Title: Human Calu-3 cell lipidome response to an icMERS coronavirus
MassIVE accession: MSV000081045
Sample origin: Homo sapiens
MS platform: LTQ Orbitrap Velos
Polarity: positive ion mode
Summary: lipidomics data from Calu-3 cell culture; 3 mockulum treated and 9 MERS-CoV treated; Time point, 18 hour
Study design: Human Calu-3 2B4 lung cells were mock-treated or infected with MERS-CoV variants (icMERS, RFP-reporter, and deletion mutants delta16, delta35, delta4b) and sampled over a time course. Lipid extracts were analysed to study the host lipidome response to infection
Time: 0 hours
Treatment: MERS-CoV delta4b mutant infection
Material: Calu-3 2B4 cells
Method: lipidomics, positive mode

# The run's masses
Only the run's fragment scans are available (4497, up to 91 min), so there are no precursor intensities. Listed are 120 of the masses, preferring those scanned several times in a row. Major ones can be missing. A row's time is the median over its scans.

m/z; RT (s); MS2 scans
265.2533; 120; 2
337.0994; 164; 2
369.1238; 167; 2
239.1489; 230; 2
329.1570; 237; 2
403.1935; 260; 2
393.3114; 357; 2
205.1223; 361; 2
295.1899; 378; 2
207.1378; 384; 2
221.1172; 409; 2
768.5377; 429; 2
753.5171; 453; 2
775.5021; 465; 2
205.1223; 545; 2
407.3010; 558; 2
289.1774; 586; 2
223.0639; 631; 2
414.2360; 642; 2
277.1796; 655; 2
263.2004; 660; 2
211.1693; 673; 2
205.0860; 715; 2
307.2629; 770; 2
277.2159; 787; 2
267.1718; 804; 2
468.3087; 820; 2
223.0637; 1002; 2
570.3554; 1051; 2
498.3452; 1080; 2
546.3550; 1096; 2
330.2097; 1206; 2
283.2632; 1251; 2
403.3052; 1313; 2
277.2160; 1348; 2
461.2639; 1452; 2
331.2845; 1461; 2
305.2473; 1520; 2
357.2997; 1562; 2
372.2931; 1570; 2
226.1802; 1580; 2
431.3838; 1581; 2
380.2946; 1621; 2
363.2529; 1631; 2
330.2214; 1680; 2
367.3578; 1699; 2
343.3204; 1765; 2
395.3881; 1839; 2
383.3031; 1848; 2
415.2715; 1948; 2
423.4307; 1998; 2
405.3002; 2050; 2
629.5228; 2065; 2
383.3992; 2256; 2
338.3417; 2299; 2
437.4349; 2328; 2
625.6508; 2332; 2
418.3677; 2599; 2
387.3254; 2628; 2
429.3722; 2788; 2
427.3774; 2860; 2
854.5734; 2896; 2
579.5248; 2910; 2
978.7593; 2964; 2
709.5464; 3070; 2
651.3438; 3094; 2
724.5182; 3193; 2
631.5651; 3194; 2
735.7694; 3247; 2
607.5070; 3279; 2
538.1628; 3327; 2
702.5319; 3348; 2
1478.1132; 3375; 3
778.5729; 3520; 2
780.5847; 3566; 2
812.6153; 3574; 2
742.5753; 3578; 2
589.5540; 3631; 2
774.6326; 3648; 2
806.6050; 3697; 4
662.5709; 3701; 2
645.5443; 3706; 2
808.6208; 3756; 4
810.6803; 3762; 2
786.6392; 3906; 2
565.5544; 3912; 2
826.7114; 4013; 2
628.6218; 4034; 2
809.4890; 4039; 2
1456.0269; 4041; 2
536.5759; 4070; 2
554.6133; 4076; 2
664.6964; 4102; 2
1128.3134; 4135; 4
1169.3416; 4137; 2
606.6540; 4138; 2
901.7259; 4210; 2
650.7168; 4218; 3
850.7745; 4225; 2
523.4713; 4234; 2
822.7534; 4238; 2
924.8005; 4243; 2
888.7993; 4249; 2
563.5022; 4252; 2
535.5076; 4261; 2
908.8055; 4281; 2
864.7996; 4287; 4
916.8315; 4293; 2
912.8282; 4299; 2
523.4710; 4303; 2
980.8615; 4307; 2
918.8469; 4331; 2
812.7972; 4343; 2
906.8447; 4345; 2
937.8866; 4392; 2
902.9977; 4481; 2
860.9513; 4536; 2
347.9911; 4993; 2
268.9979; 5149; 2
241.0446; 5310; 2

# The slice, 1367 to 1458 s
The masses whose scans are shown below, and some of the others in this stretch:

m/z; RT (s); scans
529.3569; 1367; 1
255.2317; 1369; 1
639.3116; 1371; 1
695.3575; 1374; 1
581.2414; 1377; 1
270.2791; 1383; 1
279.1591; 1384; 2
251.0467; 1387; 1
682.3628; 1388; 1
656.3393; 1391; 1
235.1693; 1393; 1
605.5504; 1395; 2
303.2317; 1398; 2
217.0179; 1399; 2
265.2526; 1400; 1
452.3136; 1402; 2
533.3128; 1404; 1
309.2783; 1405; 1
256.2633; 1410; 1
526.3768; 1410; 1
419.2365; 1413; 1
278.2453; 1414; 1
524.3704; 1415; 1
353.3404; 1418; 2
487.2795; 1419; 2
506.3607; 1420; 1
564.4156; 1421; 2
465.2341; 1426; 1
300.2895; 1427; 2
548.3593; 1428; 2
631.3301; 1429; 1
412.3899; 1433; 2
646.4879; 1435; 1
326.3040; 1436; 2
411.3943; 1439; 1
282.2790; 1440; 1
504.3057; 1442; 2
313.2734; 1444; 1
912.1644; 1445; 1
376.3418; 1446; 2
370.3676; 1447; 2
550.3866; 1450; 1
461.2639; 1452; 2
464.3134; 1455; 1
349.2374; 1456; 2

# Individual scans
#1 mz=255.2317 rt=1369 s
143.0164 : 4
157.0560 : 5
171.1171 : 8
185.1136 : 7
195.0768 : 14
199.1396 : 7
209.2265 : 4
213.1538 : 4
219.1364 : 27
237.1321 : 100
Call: Ion formula probably C16H31O2+. Some main peaks are unassigned, so the spectrum may be mixed.

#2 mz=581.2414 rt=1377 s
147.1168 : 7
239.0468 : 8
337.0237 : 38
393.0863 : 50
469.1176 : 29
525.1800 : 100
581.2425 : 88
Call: Losses from the precursor: C4H8 to 525.1800. Fragments with one fitting formula: 147.1168 C11H15+. Formula candidates: C23H42NaO15+ 0.40.

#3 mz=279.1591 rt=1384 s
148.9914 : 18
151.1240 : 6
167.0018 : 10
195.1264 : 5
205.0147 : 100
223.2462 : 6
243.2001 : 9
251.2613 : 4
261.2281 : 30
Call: Composition C16H23O4+; not identified further. This scan alone may not settle the call. Some main peaks are unassigned, so the spectrum may be mixed.

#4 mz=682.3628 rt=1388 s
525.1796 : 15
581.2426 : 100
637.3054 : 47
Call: Losses from the precursor: C2H7N to 637.3054. Formula candidates: C44H48N3O4+ 0.15.

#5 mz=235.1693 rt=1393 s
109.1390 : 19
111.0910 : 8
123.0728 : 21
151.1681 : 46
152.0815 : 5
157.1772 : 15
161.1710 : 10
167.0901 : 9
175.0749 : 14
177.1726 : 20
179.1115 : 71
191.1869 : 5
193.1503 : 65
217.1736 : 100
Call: Composition C15H23O2+; not identified further. This scan alone may not settle the call. Some main peaks are unassigned, so the spectrum may be mixed.

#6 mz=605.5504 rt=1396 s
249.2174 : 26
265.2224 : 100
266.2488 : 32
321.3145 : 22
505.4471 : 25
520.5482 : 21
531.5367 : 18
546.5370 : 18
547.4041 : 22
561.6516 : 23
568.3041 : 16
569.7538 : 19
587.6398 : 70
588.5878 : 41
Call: Composition C39H73O4+; not identified further. This scan alone may not settle the call. Some main peaks are unassigned, so the spectrum may be mixed.

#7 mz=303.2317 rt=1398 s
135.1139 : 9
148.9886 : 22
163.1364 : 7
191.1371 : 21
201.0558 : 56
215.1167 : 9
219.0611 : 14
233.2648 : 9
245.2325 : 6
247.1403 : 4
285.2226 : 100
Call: Likely formula C20H30O2 ([M+H]+, ion C20H31O2+). Some main peaks are unassigned, so the spectrum may be mixed.

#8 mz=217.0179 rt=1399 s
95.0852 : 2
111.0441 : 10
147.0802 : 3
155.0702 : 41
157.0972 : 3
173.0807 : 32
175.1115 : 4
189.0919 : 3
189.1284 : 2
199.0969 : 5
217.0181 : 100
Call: Fragments with one fitting formula: 111.0441 C6H7O2+.

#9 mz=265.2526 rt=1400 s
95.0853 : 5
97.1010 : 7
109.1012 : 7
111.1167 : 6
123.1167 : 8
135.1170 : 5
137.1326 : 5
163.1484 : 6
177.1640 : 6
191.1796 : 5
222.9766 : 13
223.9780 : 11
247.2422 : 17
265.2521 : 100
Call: Composition C18H33O+; not identified further.
Peaks:
- 95.0853: C7H11+
- 97.1010: C7H13+
- 109.1012: C8H13+
- 111.1167: C8H15+
- 123.1167: C9H15+
- 135.1170: C10H15+
- 137.1326: C10H17+
- 163.1484: C12H19+
- 177.1640: C13H21+ (C5H12O lost)
- 191.1796: C14H23+ (C4H10O lost)
- 247.2422: C18H31+ (H2O lost)
- 265.2521: C18H33O+ precursor

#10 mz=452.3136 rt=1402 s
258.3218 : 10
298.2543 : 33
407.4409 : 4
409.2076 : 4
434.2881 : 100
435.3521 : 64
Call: Composition C22H47NO6P+; not identified further. This scan alone may not settle the call. Some main peaks are unassigned, so the spectrum may be mixed.

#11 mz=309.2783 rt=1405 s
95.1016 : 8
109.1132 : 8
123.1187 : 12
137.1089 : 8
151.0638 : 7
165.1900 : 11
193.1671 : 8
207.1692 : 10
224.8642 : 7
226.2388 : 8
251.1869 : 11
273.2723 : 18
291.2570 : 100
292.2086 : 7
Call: Ion formula probably C20H37O2+. Some main peaks are unassigned, so the spectrum may be mixed.

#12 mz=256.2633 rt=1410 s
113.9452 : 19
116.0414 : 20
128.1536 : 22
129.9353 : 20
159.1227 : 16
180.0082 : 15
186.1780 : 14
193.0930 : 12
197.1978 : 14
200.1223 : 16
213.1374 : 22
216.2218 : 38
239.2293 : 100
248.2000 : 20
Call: Ion formula probably C16H34NO+.

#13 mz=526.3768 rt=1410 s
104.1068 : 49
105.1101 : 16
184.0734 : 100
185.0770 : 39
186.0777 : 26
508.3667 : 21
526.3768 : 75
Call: Composition C26H55NO7P+; not identified further. What was isolated is the M+2 isotope of that ion.

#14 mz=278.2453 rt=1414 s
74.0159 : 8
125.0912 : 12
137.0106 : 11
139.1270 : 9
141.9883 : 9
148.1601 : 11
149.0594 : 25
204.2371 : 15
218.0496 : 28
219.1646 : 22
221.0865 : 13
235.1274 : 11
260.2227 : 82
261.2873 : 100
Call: Ion formula probably C16H33NNaO+. This ion alone may not settle the call. Some main peaks are unassigned, so the spectrum may be mixed.

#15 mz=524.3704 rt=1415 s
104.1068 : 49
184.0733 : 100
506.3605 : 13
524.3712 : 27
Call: [M+H]+ of LPC 18:0, C26H54NO7P (rule-based lipid annotation).
Peaks:
- 104.1068: C5H14NO+
- 184.0733: C5H15NO4P+
- 506.3605: C26H53NO6P+ (H2O lost)
- 524.3712: C26H55NO7P+ precursor

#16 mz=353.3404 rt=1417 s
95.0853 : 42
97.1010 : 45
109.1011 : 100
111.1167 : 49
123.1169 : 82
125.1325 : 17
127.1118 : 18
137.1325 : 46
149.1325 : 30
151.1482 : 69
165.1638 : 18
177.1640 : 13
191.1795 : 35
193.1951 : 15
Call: Likely formula C23H44O2 ([M+H]+, ion C23H45O2+).
Peaks:
- 95.0853: C7H11+
- 97.1010: C7H13+
- 109.1011: C8H13+
- 111.1167: C8H15+
- 123.1169: C9H15+
- 125.1325: C9H17+
- 127.1118: C8H15O+
- 137.1325: C10H17+
- 149.1325: C11H17+
- 151.1482: C11H19+
- 165.1638: C12H21+
- 177.1640: C13H21+
- 191.1795: C14H23+
- 193.1951: C14H25+

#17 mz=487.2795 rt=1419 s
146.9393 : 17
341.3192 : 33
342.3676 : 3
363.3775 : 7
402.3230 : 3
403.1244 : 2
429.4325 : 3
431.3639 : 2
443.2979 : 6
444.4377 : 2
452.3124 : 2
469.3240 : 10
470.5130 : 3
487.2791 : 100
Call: Ion formula probably C23H45NaO7P+. This scan alone may not settle the call.

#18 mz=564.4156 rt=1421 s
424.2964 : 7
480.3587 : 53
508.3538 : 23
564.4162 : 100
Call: Ion formula probably C35H54N3O3+.
Peaks:
- 424.2964: C26H38N3O2+
- 480.3587: C30H46N3O2+ (C5H8O lost)
- 508.3538: C31H46N3O3+ (C4H8 lost)
- 564.4162: C35H54N3O3+ precursor

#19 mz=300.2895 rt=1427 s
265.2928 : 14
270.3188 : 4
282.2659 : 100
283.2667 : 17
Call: Ion formula probably C18H38NO2+. Some main peaks are unassigned, so the spectrum may be mixed.

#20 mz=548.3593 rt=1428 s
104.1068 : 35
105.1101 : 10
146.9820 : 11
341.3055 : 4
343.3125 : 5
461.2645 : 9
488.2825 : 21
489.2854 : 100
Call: Ion formula probably C26H54NNaO7P+. What was isolated is the M+2 isotope of that ion.

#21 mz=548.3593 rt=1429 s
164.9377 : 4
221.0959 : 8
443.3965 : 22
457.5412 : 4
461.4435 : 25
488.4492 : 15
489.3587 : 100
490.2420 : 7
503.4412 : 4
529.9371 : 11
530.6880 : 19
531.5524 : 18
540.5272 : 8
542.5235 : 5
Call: Tentatively the lipid LPC 18:0 (C26H54NO7P, [M+Na]+). What was isolated is the M+2 isotope of that ion.

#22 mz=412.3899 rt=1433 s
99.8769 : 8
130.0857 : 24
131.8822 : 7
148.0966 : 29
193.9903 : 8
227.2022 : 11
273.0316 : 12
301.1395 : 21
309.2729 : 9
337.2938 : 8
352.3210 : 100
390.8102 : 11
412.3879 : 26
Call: Fragments with one fitting formula: 148.0966 C6H14NO3+. Formula candidates: C24H50N3O2+ 0.08.

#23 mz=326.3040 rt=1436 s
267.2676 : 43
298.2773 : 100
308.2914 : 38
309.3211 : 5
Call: Ion formula probably C20H40NO2+. This scan alone may not settle the call. Some main peaks are unassigned, so the spectrum may be mixed.

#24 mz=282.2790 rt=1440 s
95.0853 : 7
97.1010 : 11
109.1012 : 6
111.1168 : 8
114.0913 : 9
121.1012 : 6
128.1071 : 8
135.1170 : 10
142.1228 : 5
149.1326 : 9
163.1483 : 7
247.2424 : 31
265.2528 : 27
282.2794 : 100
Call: Tentatively the lipid FA 18:1 amide (C18H35NO, [M+H]+).
Peaks:
- 95.0853: C7H11+
- 97.1010: C7H13+
- 109.1012: C8H13+
- 111.1168: C8H15+
- 114.0913: C6H12NO+
- 121.1012: C9H13+
- 128.1071: C7H14NO+
- 135.1170: C10H15+
- 142.1228: C8H16NO+
- 149.1326: C11H17+
- 247.2424: C18H31+ (H2O + NH3 lost)
- 265.2528: C18H33O+ (NH3 lost)
- 282.2794: C18H36NO+ precursor

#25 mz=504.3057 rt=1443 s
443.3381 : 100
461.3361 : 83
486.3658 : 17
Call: Ion formula probably C23H48NNaO7P+. This scan alone may not settle the call.

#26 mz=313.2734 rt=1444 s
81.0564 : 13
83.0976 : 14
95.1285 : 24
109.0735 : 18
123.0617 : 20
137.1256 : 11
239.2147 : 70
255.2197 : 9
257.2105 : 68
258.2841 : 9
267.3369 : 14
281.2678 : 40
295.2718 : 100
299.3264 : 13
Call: Composition C19H37O3+; not identified further. This scan alone may not settle the call. Some main peaks are unassigned, so the spectrum may be mixed.

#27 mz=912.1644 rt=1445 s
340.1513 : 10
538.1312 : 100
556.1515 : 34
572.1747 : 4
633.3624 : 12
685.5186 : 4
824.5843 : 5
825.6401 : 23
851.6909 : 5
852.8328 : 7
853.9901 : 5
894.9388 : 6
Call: [M+H]+ of C27H44N7O20P3S; best candidate, uncertain: 3-Hydroxy-3-methylglutaryl-CoA, CC(O)(CC(=O)O)CC(=O)SCCNC(=O)CCNC(=O)C(O)C(C)(C)COP(=O)(O)OP(=O)(O)OCC1OC(n2cnc3c(N)ncnc32)C(O)C1OP(=O)(O)O.
Structure candidates for C27H44N7O20P3S [M+H]+, most likely first:
- 56% 3-Hydroxy-3-methylglutaryl-CoA, CC(O)(CC(=O)O)CC(=O)SCCNC(=O)CCNC(=O)C(O)C(C)(C)COP(=O)(O)OP(=O)(O)OCC1OC(n2cnc3c(N)ncnc32)C(O)C1OP(=O)(O)O
- 10% 3-Hydroxyadipyl-CoA, CC(C)(COP(=O)(O)OP(=O)(O)OCC1OC(n2cnc3c(N)ncnc32)C(O)C1OP(=O)(O)O)C(O)C(=O)NCCC(=O)NCCSC(=O)CC(O)CCC(=O)O
- 4% 2-hydroxyadipoyl-CoA, CC(C)(COP(=O)(O)OP(=O)(O)OCC1OC(n2cnc3c(N)ncnc32)C(O)C1OP(=O)(O)O)C(O)C(=O)NCCC(=O)NCCSC(=O)C(O)CCCC(=O)O
- 4% CC(O)(CCC(=O)SCCNC(=O)CCNC(=O)C(O)C(C)(C)COP(=O)(O)OP(=O)(O)OCC1OC(n2cnc3c(N)ncnc32)C(O)C1OP(=O)(O)O)C(=O)O
- 26% something else

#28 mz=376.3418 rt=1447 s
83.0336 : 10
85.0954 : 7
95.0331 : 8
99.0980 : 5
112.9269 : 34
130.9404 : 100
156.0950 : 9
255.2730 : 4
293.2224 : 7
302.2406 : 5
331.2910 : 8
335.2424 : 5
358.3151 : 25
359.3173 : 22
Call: Ion formula probably C21H46NO4+.

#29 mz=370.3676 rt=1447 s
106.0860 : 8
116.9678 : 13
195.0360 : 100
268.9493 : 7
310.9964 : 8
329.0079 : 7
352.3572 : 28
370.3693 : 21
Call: Ion formula probably C23H48NO2+. This scan alone may not settle the call. Some main peaks are unassigned, so the spectrum may be mixed.

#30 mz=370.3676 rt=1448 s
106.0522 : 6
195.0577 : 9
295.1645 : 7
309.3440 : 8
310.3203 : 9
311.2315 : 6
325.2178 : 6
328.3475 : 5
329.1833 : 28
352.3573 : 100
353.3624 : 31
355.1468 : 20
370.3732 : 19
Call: Composition C23H48NO2+; not identified further.
Peaks:
- 352.3573: C23H46NO+ (H2O lost)

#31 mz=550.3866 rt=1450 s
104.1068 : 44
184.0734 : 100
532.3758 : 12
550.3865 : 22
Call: Fragments are those of a lysophosphatidylcholine. Mass fits LPC 20:1, C28H56NO7P, as [M+H]+.
Peaks:
- 104.1068: C5H14NO+
- 184.0734: C5H15NO4P+
- 532.3758: C28H55NO6P+ (H2O lost)
- 550.3865: C28H57NO7P+ precursor

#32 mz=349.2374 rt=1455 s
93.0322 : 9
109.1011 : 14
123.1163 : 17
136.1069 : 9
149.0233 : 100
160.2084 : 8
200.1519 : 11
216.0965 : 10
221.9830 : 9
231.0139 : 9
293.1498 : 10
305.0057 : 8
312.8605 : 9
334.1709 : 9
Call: Ion formula probably C21H33O4+.
Structure candidates for C21H32O4 [M+H]+, most likely first:
- 8% 2-tridecoxycarbonylbenzoic acid, CCCCCCCCCCCCCOC(=O)c1ccccc1C(=O)O
- 4% 2-(3,10-dimethylundecan-4-yloxycarbonyl)benzoic acid, CCC(C)C(CCCCCC(C)C)OC(=O)c1ccccc1C(=O)O
- 3% 2-(11-methyldodecoxycarbonyl)benzoic acid, CC(C)CCCCCCCCCCOC(=O)c1ccccc1C(=O)O
- 85% something else
Peaks:
- 109.1011: C8H13+
- 123.1163: C9H15+
- 149.0233: C8H5O3+

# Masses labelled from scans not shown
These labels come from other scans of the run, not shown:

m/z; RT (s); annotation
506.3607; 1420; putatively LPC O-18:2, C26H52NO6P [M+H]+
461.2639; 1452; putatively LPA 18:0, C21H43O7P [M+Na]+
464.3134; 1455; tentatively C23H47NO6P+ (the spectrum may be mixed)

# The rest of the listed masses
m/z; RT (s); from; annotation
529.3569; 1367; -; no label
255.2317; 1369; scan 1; tentatively C16H31O2+ (the spectrum may be mixed)
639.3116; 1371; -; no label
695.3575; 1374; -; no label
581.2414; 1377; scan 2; no label
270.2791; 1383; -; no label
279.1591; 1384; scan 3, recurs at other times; probably C16H23O4+ (the spectrum may be mixed) (perhaps background, or a peak's tail)
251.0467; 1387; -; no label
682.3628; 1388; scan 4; no label
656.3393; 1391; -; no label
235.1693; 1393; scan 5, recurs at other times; probably C15H23O2+ (the spectrum may be mixed) (perhaps background, or a peak's tail)
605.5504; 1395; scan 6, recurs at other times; probably C39H73O4+ (the spectrum may be mixed) (perhaps background, or a peak's tail)
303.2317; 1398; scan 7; probably C20H30O2 [M+H]+ (the spectrum may be mixed)
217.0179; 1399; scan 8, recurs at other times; no label (perhaps background, or a peak's tail)
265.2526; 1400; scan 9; C18H33O+
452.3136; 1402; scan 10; probably C22H47NO6P+ (the spectrum may be mixed)
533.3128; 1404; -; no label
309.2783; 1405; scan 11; tentatively C20H37O2+ (the spectrum may be mixed)
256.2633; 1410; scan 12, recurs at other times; tentatively C16H34NO+ (perhaps background, or a peak's tail)
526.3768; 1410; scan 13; perhaps an isotope peak of C26H55NO7P+
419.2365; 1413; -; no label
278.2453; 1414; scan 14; tentatively C16H33NNaO+ (the spectrum may be mixed)
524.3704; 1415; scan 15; LPC 18:0, C26H54NO7P [M+H]+
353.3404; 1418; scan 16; probably C23H44O2 [M+H]+
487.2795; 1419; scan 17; tentatively C23H45NaO7P+
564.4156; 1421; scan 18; tentatively C35H54N3O3+
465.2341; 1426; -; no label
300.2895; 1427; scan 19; tentatively C18H38NO2+ (the spectrum may be mixed)
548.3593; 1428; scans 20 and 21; perhaps an isotope peak of C26H54NNaO7P+
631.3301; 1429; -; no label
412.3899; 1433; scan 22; no label
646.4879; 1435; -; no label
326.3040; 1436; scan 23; tentatively C20H40NO2+ (the spectrum may be mixed)
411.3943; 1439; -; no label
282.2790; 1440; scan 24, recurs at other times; tentatively FA 18:1 amide, C18H35NO [M+H]+, usually a lab contaminant (perhaps background, or a peak's tail)
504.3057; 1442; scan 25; tentatively C23H48NNaO7P+
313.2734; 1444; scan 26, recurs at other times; probably C19H37O3+ (the spectrum may be mixed) (perhaps background, or a peak's tail)
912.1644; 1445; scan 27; tentatively 3-Hydroxy-3-methylglutaryl-CoA, C27H44N7O20P3S [M+H]+
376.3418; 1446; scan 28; tentatively C21H46NO4+
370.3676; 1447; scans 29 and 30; tentatively C23H48NO2+ (the spectrum may be mixed)
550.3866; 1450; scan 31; LPC 20:1, C28H56NO7P [M+H]+
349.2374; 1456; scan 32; tentatively C21H33O4+